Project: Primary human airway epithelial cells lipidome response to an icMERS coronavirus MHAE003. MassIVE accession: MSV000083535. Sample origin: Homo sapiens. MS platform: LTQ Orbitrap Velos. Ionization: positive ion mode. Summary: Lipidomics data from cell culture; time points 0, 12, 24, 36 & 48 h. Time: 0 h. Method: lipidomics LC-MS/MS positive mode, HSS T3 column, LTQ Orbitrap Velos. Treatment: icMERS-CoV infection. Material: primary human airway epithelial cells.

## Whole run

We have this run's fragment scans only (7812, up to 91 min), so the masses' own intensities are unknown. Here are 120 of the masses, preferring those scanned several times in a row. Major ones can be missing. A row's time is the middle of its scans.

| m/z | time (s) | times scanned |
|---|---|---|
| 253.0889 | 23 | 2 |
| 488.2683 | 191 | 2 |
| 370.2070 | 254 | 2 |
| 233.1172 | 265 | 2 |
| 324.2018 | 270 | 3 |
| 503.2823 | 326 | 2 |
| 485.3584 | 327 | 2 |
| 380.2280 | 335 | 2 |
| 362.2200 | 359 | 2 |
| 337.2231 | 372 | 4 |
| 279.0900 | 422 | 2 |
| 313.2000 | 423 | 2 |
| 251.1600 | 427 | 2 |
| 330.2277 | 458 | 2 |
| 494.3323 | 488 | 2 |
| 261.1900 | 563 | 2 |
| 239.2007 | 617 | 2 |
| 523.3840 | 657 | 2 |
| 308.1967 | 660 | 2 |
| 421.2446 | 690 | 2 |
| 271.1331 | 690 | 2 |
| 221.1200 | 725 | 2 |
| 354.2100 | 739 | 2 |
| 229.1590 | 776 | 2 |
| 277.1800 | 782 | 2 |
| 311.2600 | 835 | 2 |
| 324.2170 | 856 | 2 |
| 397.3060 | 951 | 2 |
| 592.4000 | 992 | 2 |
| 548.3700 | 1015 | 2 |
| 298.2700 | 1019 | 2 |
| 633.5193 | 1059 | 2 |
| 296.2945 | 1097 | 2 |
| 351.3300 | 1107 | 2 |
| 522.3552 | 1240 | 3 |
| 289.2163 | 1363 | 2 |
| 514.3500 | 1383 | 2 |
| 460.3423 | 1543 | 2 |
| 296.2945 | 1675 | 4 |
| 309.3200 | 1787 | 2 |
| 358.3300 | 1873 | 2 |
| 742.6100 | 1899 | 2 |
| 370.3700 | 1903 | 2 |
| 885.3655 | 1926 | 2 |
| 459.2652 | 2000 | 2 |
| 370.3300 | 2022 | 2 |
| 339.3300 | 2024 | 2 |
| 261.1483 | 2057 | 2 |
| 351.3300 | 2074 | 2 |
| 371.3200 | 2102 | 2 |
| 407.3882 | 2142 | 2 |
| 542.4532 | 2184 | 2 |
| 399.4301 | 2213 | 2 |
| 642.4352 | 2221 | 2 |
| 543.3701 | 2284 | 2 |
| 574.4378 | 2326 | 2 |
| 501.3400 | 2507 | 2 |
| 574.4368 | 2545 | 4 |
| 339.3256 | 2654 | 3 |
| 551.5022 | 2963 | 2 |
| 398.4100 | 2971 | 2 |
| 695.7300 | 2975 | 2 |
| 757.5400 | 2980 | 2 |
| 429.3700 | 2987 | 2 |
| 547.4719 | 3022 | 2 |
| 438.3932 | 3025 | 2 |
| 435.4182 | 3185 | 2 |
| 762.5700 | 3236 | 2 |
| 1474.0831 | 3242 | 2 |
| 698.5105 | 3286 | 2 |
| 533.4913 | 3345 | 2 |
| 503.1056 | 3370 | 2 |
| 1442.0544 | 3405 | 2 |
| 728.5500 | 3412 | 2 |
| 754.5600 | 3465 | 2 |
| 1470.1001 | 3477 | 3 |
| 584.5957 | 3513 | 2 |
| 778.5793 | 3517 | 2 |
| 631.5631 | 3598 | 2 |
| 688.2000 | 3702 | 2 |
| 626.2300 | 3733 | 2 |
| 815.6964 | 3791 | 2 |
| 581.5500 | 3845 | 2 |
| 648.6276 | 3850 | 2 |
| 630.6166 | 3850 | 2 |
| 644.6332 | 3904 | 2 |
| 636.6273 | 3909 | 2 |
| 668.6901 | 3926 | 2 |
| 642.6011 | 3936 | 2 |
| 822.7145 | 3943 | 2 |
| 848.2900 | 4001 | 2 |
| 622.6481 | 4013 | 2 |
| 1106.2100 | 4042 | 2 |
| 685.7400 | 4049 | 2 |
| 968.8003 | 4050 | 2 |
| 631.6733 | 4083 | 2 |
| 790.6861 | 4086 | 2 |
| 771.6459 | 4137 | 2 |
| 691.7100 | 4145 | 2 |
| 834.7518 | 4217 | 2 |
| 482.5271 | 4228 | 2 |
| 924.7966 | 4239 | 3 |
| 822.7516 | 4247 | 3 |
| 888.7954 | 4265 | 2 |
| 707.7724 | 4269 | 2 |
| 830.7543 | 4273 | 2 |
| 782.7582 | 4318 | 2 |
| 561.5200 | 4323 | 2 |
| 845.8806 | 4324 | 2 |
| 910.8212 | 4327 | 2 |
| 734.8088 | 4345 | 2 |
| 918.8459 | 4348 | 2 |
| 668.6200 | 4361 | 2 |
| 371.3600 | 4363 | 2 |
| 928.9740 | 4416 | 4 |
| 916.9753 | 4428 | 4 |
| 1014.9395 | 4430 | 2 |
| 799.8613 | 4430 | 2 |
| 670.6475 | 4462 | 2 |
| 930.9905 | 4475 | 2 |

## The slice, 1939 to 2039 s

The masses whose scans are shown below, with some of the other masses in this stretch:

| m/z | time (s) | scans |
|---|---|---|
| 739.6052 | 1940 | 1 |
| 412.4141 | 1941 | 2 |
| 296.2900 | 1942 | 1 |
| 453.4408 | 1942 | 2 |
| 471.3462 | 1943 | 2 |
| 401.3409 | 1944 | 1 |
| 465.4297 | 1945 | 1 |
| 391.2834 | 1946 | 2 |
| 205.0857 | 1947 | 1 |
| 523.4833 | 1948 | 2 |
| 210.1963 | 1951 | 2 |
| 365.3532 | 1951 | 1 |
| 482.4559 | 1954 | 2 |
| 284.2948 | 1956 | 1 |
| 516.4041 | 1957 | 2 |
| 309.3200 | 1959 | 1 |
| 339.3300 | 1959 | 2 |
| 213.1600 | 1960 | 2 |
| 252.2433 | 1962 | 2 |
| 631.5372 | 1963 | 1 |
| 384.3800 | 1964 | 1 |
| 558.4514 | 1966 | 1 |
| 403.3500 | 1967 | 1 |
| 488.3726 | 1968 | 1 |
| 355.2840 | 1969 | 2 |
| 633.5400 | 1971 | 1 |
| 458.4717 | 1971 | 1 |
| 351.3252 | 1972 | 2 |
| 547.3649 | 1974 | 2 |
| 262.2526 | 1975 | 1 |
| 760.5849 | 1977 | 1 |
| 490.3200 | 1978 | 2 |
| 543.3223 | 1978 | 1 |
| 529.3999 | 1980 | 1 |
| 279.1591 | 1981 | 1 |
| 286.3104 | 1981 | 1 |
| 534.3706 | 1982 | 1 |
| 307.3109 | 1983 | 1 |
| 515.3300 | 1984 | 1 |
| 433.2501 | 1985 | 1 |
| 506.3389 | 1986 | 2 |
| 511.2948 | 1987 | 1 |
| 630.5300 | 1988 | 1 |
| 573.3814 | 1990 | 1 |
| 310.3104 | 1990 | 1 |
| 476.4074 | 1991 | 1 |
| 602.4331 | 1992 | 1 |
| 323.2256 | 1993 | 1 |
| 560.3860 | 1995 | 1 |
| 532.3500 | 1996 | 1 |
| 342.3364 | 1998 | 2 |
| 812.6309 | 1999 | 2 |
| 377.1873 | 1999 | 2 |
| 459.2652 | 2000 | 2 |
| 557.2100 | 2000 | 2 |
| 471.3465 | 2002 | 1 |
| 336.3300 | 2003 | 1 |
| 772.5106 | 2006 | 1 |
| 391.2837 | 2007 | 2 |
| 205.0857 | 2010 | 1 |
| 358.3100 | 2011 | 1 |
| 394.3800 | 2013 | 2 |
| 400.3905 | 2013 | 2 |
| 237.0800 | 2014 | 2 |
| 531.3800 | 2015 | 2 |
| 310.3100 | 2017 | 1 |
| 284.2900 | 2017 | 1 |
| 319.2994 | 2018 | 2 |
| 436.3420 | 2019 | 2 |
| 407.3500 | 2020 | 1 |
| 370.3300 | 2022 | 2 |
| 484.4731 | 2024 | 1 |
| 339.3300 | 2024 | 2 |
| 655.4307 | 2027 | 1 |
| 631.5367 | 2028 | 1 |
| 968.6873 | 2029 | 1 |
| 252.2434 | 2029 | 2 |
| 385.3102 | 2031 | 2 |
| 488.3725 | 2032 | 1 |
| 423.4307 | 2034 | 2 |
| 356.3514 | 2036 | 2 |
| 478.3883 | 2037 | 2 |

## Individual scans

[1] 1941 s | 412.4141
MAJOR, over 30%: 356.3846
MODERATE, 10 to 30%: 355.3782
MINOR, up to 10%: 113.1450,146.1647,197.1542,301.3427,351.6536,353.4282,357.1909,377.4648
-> Best ion formula, uncertain: C26H54NO2+. A better scan would help confirm this. Some main peaks are unassigned, so the spectrum may be mixed.

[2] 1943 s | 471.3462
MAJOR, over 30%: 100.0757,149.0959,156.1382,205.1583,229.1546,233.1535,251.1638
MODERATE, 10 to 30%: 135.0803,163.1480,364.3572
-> C30H47O4+; most likely C30H46O4 as [M+H]+. No structure assigned.
Peak formulas, by exact mass:
  251.1638 C15H23O3+
  233.1535 C15H21O2+
  205.1583 C14H21O+
  163.1480 C12H19+
  149.0959 C10H13O+
  135.0803 C9H11O+
Structure candidates for C30H46O4 [M+H]+, most likely first:
  enoxolone, CC1(C(=O)O)CCC2(C)CCC3(C)C(=CC(=O)C4C5(C)CCC(O)C(C)(C)C5CCC43C)C2C1 (0.28)
  C=C1CCC(CC=C(C)CCC=C(CCC=C(C)C)C(=O)O)C(C)(C)C1CCC(C)=CC(=O)O (0.09)
  Obtusilin, CC1CCC2(C(=O)O)CCC3(C)C(=CC(=O)C4C5(C)CCC(O)C(C)(C)C5CCC43C)C2C1C (0.03)
  something else (0.60)

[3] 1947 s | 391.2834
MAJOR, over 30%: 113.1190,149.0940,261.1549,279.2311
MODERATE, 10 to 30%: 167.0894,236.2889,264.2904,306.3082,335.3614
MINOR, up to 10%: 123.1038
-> Best ion formula, uncertain: C24H39O4+. Some main peaks are unassigned, so the spectrum may be mixed.

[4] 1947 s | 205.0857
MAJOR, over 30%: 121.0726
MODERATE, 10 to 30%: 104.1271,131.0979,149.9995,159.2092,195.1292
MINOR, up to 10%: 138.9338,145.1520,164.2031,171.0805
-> Best ion formula, uncertain: C12H13O3+. A better scan would help confirm this. Some main peaks are unassigned, so the spectrum may be mixed.

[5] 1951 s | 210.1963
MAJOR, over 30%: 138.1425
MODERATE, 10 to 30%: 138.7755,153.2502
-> The ion is C12H24N3+. A better scan would help confirm this. Some main peaks are unassigned, so the spectrum may be mixed.

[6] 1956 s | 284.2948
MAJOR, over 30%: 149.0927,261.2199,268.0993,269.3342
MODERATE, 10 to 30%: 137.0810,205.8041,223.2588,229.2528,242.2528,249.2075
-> The ion is C18H38NO+. Some main peaks are unassigned, so the spectrum may be mixed.

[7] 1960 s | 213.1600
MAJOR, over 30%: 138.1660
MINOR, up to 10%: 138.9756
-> The ion is C11H21N2O2+. A better scan would help confirm this. Some main peaks are unassigned, so the spectrum may be mixed.

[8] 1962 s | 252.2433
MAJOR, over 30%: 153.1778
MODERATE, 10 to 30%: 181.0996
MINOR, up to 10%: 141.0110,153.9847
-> The ion is C15H30N3+. A better scan would help confirm this. Some main peaks are unassigned, so the spectrum may be mixed.

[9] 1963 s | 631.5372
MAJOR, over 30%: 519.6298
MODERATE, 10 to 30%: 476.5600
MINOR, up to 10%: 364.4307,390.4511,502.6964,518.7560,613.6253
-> Reads as inorganic or metal-containing ion. A better scan would help confirm this.

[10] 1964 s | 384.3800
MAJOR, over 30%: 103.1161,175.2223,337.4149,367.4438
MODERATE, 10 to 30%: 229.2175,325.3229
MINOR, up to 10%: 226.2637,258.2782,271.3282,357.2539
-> Best ion formula, uncertain: C24H50NO2+. A better scan would help confirm this. Some main peaks are unassigned, so the spectrum may be mixed.

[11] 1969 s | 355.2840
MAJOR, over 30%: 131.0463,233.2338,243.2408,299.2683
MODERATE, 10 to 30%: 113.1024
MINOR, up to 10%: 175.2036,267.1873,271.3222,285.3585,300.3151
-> Best ion formula, uncertain: C21H39O4+. A better scan would help confirm this. Some main peaks are unassigned, so the spectrum may be mixed.

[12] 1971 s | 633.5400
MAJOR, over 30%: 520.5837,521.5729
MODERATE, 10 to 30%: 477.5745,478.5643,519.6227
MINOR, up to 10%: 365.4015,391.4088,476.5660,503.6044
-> Reads as inorganic or metal-containing ion. A better scan would help confirm this.

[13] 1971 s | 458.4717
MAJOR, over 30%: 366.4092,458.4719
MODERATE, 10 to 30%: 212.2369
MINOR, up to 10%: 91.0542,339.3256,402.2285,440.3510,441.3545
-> [M]+ of C32H60N; probably benzyl-didodecyl-methylazanium, CCCCCCCCCCCC[N+](C)(CCCCCCCCCCCC)Cc1ccccc1 or a near isomer.
Peak formulas, by exact mass:
  458.4719 precursor
  366.4092 C25H52N+ loss of C7H8
  212.2369 C14H30N+
  91.0542 C7H7+

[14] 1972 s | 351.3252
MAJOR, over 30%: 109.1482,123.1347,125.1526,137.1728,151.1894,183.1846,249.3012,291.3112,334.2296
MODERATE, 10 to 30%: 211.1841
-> The ion is C23H43O2+. A better scan would help confirm this. Some main peaks are unassigned, so the spectrum may be mixed.

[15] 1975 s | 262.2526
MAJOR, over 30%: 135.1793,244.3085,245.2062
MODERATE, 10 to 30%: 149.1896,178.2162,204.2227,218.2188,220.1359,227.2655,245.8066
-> Best ion formula, uncertain: C18H32N+. A better scan would help confirm this. Some main peaks are unassigned, so the spectrum may be mixed.

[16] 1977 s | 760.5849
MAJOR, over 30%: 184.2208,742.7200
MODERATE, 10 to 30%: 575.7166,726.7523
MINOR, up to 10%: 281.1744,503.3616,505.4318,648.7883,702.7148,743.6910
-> Best ion formula, uncertain: C42H83NO8P+. Some main peaks are unassigned, so the spectrum may be mixed.

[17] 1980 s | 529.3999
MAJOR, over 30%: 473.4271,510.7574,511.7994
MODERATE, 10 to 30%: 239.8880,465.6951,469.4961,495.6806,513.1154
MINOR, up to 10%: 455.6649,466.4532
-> Best ion formula, uncertain: C32H53N2O4+. Another ion of the same compound would help confirm this. Some main peaks are unassigned, so the spectrum may be mixed.

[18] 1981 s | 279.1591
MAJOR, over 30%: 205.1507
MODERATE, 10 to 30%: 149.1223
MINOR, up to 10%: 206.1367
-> The ion is C16H23O4+. A better scan would help confirm this. Some main peaks are unassigned, so the spectrum may be mixed.

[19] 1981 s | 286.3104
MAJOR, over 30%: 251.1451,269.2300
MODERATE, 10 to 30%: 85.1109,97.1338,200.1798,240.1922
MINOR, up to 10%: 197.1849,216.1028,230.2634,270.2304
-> Best ion formula, uncertain: C18H40NO+. A better scan would help confirm this. Some main peaks are unassigned, so the spectrum may be mixed.

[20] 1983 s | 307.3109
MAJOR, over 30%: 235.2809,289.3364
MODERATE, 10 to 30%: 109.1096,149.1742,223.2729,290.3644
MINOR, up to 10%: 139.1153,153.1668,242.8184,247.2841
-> Best ion formula, uncertain: C20H39N2+. A better scan would help confirm this. Some main peaks are unassigned, so the spectrum may be mixed.

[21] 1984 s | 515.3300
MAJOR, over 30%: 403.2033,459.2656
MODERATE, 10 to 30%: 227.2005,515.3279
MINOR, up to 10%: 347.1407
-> C31H48O4P+; most likely C31H47O4P as [M+H]+. No structure assigned. A better scan would help confirm this.
Peak formulas, by exact mass:
  515.3279 precursor
  459.2656 C27H40O4P+ loss of C4H8
  403.2033 C23H32O4P+ loss of C8H16
  347.1407 C19H24O4P+ loss of C12H24

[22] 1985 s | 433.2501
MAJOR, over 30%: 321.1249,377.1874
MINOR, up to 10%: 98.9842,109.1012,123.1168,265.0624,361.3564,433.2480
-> C25H38O4P+; most likely C25H37O4P as [M+H]+. No structure assigned.
Peak formulas, by exact mass:
  433.2480 precursor
  377.1874 C21H30O4P+ loss of C4H8
  321.1249 C17H22O4P+ loss of C8H16
  265.0624 C13H14O4P+ loss of C12H24
  98.9842 H4O4P+

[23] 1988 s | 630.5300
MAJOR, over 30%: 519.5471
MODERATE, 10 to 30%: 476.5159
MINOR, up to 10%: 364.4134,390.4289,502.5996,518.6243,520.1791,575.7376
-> Reads as inorganic or metal-containing ion. A better scan would help confirm this.

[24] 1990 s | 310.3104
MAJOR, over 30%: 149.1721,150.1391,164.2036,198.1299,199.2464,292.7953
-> Best ion formula, uncertain: C20H40NO+. A better scan would help confirm this. Some main peaks are unassigned, so the spectrum may be mixed.

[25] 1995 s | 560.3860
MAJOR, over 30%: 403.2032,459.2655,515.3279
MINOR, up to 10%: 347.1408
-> Precursor loses C2H7N to 515.3279. Candidate ion formulas, none certain: C33H55NO4P+ 0.16. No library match.

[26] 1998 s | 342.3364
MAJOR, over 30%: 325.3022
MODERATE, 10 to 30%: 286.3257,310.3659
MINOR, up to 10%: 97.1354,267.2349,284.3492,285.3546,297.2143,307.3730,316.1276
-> Best ion formula, uncertain: C21H44NO2+. A better scan would help confirm this. Some main peaks are unassigned, so the spectrum may be mixed.

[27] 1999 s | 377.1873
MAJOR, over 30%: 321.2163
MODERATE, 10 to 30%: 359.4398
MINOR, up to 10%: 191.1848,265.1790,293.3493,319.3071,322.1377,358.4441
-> Candidate ion formulas, none certain: C20H29N2O3S+ 0.08. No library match.

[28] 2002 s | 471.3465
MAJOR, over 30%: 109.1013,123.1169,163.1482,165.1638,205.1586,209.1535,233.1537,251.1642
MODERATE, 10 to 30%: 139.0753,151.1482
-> C30H47O4+; most likely C30H46O4 as [M+H]+. No structure assigned.
Peak formulas, by exact mass:
  251.1642 C15H23O3+
  233.1537 C15H21O2+
  209.1535 C13H21O2+
  205.1586 C14H21O+
  165.1638 C12H21+
  163.1482 C12H19+
  151.1482 C11H19+
  139.0753 C8H11O2+
  123.1169 C9H15+
  109.1013 C8H13+

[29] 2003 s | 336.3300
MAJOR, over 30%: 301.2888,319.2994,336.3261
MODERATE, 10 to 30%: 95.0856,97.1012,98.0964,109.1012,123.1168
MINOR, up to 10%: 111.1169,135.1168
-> Small ions: 135.1168 C10H15+, 123.1168 C9H15+, 111.1169 C8H15+, 109.1012 C8H13+, 98.0964 C6H12N+, 97.1012 C7H13+, 95.0856 C7H11+. No confident formula. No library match.

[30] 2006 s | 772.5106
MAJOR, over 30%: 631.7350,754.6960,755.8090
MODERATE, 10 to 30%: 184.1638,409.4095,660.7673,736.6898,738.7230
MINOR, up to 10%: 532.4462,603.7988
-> Best ion formula, uncertain: C41H75NO10P+. Some main peaks are unassigned, so the spectrum may be mixed.

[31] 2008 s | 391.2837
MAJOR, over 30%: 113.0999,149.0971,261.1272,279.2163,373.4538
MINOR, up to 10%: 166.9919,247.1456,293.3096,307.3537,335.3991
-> Best ion formula, uncertain: C24H39O4+. Some main peaks are unassigned, so the spectrum may be mixed.

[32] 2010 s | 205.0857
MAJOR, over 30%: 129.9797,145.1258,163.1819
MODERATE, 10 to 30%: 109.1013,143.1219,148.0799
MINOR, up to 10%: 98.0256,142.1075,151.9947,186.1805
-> Best ion formula, uncertain: C12H13O3+. Some main peaks are unassigned, so the spectrum may be mixed.

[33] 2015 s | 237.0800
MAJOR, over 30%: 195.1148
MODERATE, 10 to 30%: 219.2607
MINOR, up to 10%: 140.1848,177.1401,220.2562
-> Best ion formula, uncertain: C10H13N4OS+. A better scan would help confirm this. Some main peaks are unassigned, so the spectrum may be mixed.

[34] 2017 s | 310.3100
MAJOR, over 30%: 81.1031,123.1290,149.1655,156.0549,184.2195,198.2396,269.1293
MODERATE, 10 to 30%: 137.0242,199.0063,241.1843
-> Best ion formula, uncertain: C20H40NO+. A better scan would help confirm this. Some main peaks are unassigned, so the spectrum may be mixed.

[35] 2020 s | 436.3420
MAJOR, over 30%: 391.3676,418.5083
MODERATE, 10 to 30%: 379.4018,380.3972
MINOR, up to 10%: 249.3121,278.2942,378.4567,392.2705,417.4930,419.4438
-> Best ion formula, uncertain: C26H46NO4+. A better scan would help confirm this. Some main peaks are unassigned, so the spectrum may be mixed.

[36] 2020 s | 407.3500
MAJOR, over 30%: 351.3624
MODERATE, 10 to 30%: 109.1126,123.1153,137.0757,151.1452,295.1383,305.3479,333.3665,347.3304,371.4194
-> Best ion formula, uncertain: C24H48NaO3+. A better scan would help confirm this.

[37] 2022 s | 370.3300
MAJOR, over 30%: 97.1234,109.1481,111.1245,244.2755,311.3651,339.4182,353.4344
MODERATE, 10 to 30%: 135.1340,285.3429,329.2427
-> Best ion formula, uncertain: C22H44NO3+. A better scan would help confirm this. Some main peaks are unassigned, so the spectrum may be mixed.

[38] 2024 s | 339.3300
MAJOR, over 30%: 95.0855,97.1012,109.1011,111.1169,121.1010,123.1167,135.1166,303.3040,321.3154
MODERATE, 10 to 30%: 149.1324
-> Small ions: 135.1166 C10H15+, 123.1167 C9H15+, 121.1010 C9H13+, 111.1169 C8H15+, 109.1011 C8H13+, 97.1012 C7H13+, 95.0855 C7H11+. No confident formula. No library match.

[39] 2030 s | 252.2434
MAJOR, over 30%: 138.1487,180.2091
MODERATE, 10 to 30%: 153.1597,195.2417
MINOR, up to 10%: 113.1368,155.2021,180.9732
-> The ion is C15H30N3+. A better scan would help confirm this. Some main peaks are unassigned, so the spectrum may be mixed.

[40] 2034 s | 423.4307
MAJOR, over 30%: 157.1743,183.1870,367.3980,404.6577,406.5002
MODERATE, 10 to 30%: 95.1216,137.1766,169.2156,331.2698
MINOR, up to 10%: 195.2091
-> Best ion formula, uncertain: C27H55N2O+. A better scan would help confirm this. Some main peaks are unassigned, so the spectrum may be mixed.

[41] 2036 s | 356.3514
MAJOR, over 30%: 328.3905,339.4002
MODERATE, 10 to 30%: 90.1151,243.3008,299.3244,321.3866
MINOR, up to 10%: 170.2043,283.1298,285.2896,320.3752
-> The ion is C22H46NO2+. Some main peaks are unassigned, so the spectrum may be mixed.

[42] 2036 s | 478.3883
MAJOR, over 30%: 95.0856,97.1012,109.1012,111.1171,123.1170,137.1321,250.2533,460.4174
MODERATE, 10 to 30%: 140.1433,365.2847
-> Best ion formula, uncertain: C29H52NO4+.
Peak formulas, by exact mass:
  365.2847 C26H37O+
  250.2533 C17H32N+
  140.1433 C9H18N+
  137.1321 C10H17+
  123.1170 C9H15+
  111.1171 C8H15+
  109.1012 C8H13+
  97.1012 C7H13+
  95.0856 C7H11+

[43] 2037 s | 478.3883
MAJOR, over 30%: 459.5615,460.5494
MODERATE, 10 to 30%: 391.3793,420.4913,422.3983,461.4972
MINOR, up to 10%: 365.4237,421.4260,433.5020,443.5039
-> Best ion formula, uncertain: C29H52NO4+. A better scan would help confirm this.

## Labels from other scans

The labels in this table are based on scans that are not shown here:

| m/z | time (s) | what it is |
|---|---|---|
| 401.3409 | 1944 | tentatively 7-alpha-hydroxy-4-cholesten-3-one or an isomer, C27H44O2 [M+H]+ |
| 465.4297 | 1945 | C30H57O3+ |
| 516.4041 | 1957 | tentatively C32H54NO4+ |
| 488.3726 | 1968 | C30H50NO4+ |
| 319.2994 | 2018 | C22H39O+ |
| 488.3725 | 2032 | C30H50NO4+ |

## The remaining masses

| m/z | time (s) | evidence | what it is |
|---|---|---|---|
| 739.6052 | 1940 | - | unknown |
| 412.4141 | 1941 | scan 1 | tentatively C26H54NO2+ (the spectrum may be mixed) |
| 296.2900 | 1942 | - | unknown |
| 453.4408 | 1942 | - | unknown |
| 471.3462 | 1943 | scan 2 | probably C30H46O4 [M+H]+ |
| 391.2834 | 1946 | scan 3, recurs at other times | tentatively C24H39O4+ (the spectrum may be mixed) (perhaps background, or a peak's tail) |
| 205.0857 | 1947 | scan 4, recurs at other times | tentatively C12H13O3+ (the spectrum may be mixed) (perhaps background, or a peak's tail) |
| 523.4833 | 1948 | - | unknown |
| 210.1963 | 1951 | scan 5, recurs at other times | probably C12H24N3+ (the spectrum may be mixed) (perhaps background, or a peak's tail) |
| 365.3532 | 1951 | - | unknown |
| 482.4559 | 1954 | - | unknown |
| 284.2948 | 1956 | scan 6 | probably C18H38NO+ (the spectrum may be mixed) |
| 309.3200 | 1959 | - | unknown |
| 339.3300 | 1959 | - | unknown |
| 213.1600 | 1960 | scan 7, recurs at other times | probably C11H21N2O2+ (the spectrum may be mixed) (perhaps background, or a peak's tail) |
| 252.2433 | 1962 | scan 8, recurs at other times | probably C15H30N3+ (the spectrum may be mixed) (perhaps background, or a peak's tail) |
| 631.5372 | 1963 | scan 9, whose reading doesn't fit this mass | unknown |
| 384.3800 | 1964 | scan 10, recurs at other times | tentatively C24H50NO2+ (the spectrum may be mixed) (perhaps background, or a peak's tail) |
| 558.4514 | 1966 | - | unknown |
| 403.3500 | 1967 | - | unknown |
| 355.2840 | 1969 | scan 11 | tentatively C21H39O4+ (the spectrum may be mixed) |
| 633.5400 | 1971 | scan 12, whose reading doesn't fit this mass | unknown |
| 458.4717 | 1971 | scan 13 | likely benzyl-didodecyl-methylazanium or an isomer, C32H60N [M]+, usually a lab contaminant |
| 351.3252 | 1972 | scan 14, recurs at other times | probably C23H43O2+ (the spectrum may be mixed) (perhaps background, or a peak's tail) |
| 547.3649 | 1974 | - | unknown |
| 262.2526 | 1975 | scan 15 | tentatively C18H32N+ (the spectrum may be mixed) |
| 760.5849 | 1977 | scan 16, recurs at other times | tentatively C42H83NO8P+ (the spectrum may be mixed) (perhaps background, or a peak's tail) |
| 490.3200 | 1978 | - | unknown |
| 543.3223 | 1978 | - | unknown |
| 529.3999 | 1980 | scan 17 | tentatively C32H53N2O4+ (the spectrum may be mixed) |
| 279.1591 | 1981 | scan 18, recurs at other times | probably C16H23O4+ (the spectrum may be mixed) (perhaps background, or a peak's tail) |
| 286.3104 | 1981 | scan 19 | tentatively C18H40NO+ (the spectrum may be mixed) |
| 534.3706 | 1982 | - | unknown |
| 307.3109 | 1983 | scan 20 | tentatively C20H39N2+ (the spectrum may be mixed) |
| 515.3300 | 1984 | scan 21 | probably C31H47O4P [M+H]+ |
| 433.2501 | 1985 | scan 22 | probably C25H37O4P [M+H]+ |
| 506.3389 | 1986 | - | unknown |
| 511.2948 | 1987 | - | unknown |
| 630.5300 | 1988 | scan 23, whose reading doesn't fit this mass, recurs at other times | unknown (perhaps background, or a peak's tail) |
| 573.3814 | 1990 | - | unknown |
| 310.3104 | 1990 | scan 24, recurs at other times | tentatively C20H40NO+ (the spectrum may be mixed) (perhaps background, or a peak's tail) |
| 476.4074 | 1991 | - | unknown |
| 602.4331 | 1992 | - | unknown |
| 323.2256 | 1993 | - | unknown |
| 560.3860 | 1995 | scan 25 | unknown |
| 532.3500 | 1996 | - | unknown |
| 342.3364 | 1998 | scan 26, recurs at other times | tentatively C21H44NO2+ (the spectrum may be mixed) (perhaps background, or a peak's tail) |
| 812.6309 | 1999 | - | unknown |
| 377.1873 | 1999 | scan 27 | unknown |
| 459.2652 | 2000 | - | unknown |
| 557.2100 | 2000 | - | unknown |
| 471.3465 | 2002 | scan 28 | probably C30H46O4 [M+H]+ |
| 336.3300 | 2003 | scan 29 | unknown |
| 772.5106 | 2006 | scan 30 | tentatively C41H75NO10P+ (the spectrum may be mixed) |
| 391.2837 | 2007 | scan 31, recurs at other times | tentatively C24H39O4+ (the spectrum may be mixed) (perhaps background, or a peak's tail) |
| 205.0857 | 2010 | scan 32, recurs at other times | tentatively C12H13O3+ (the spectrum may be mixed) (perhaps background, or a peak's tail) |
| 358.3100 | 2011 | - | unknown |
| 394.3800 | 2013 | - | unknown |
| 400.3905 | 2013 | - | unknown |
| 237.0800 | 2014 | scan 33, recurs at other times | tentatively C10H13N4OS+ (the spectrum may be mixed) (perhaps background, or a peak's tail) |
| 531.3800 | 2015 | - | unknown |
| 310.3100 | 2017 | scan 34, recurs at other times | tentatively C20H40NO+ (the spectrum may be mixed) (perhaps background, or a peak's tail) |
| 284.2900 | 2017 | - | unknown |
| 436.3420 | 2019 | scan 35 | tentatively C26H46NO4+ (the spectrum may be mixed) |
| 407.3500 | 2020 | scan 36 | tentatively C24H48NaO3+ |
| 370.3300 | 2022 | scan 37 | tentatively C22H44NO3+ (the spectrum may be mixed) |
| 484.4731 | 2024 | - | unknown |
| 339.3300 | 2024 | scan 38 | unknown |
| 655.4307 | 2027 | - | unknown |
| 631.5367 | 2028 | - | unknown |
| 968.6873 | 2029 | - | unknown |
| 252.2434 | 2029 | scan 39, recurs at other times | probably C15H30N3+ (the spectrum may be mixed) (perhaps background, or a peak's tail) |
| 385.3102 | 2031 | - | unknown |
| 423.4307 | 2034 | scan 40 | tentatively C27H55N2O+ (the spectrum may be mixed) |
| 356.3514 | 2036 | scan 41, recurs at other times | probably C22H46NO2+ (the spectrum may be mixed) (perhaps background, or a peak's tail) |
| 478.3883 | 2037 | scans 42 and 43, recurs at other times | tentatively C29H52NO4+ (perhaps background, or a peak's tail) |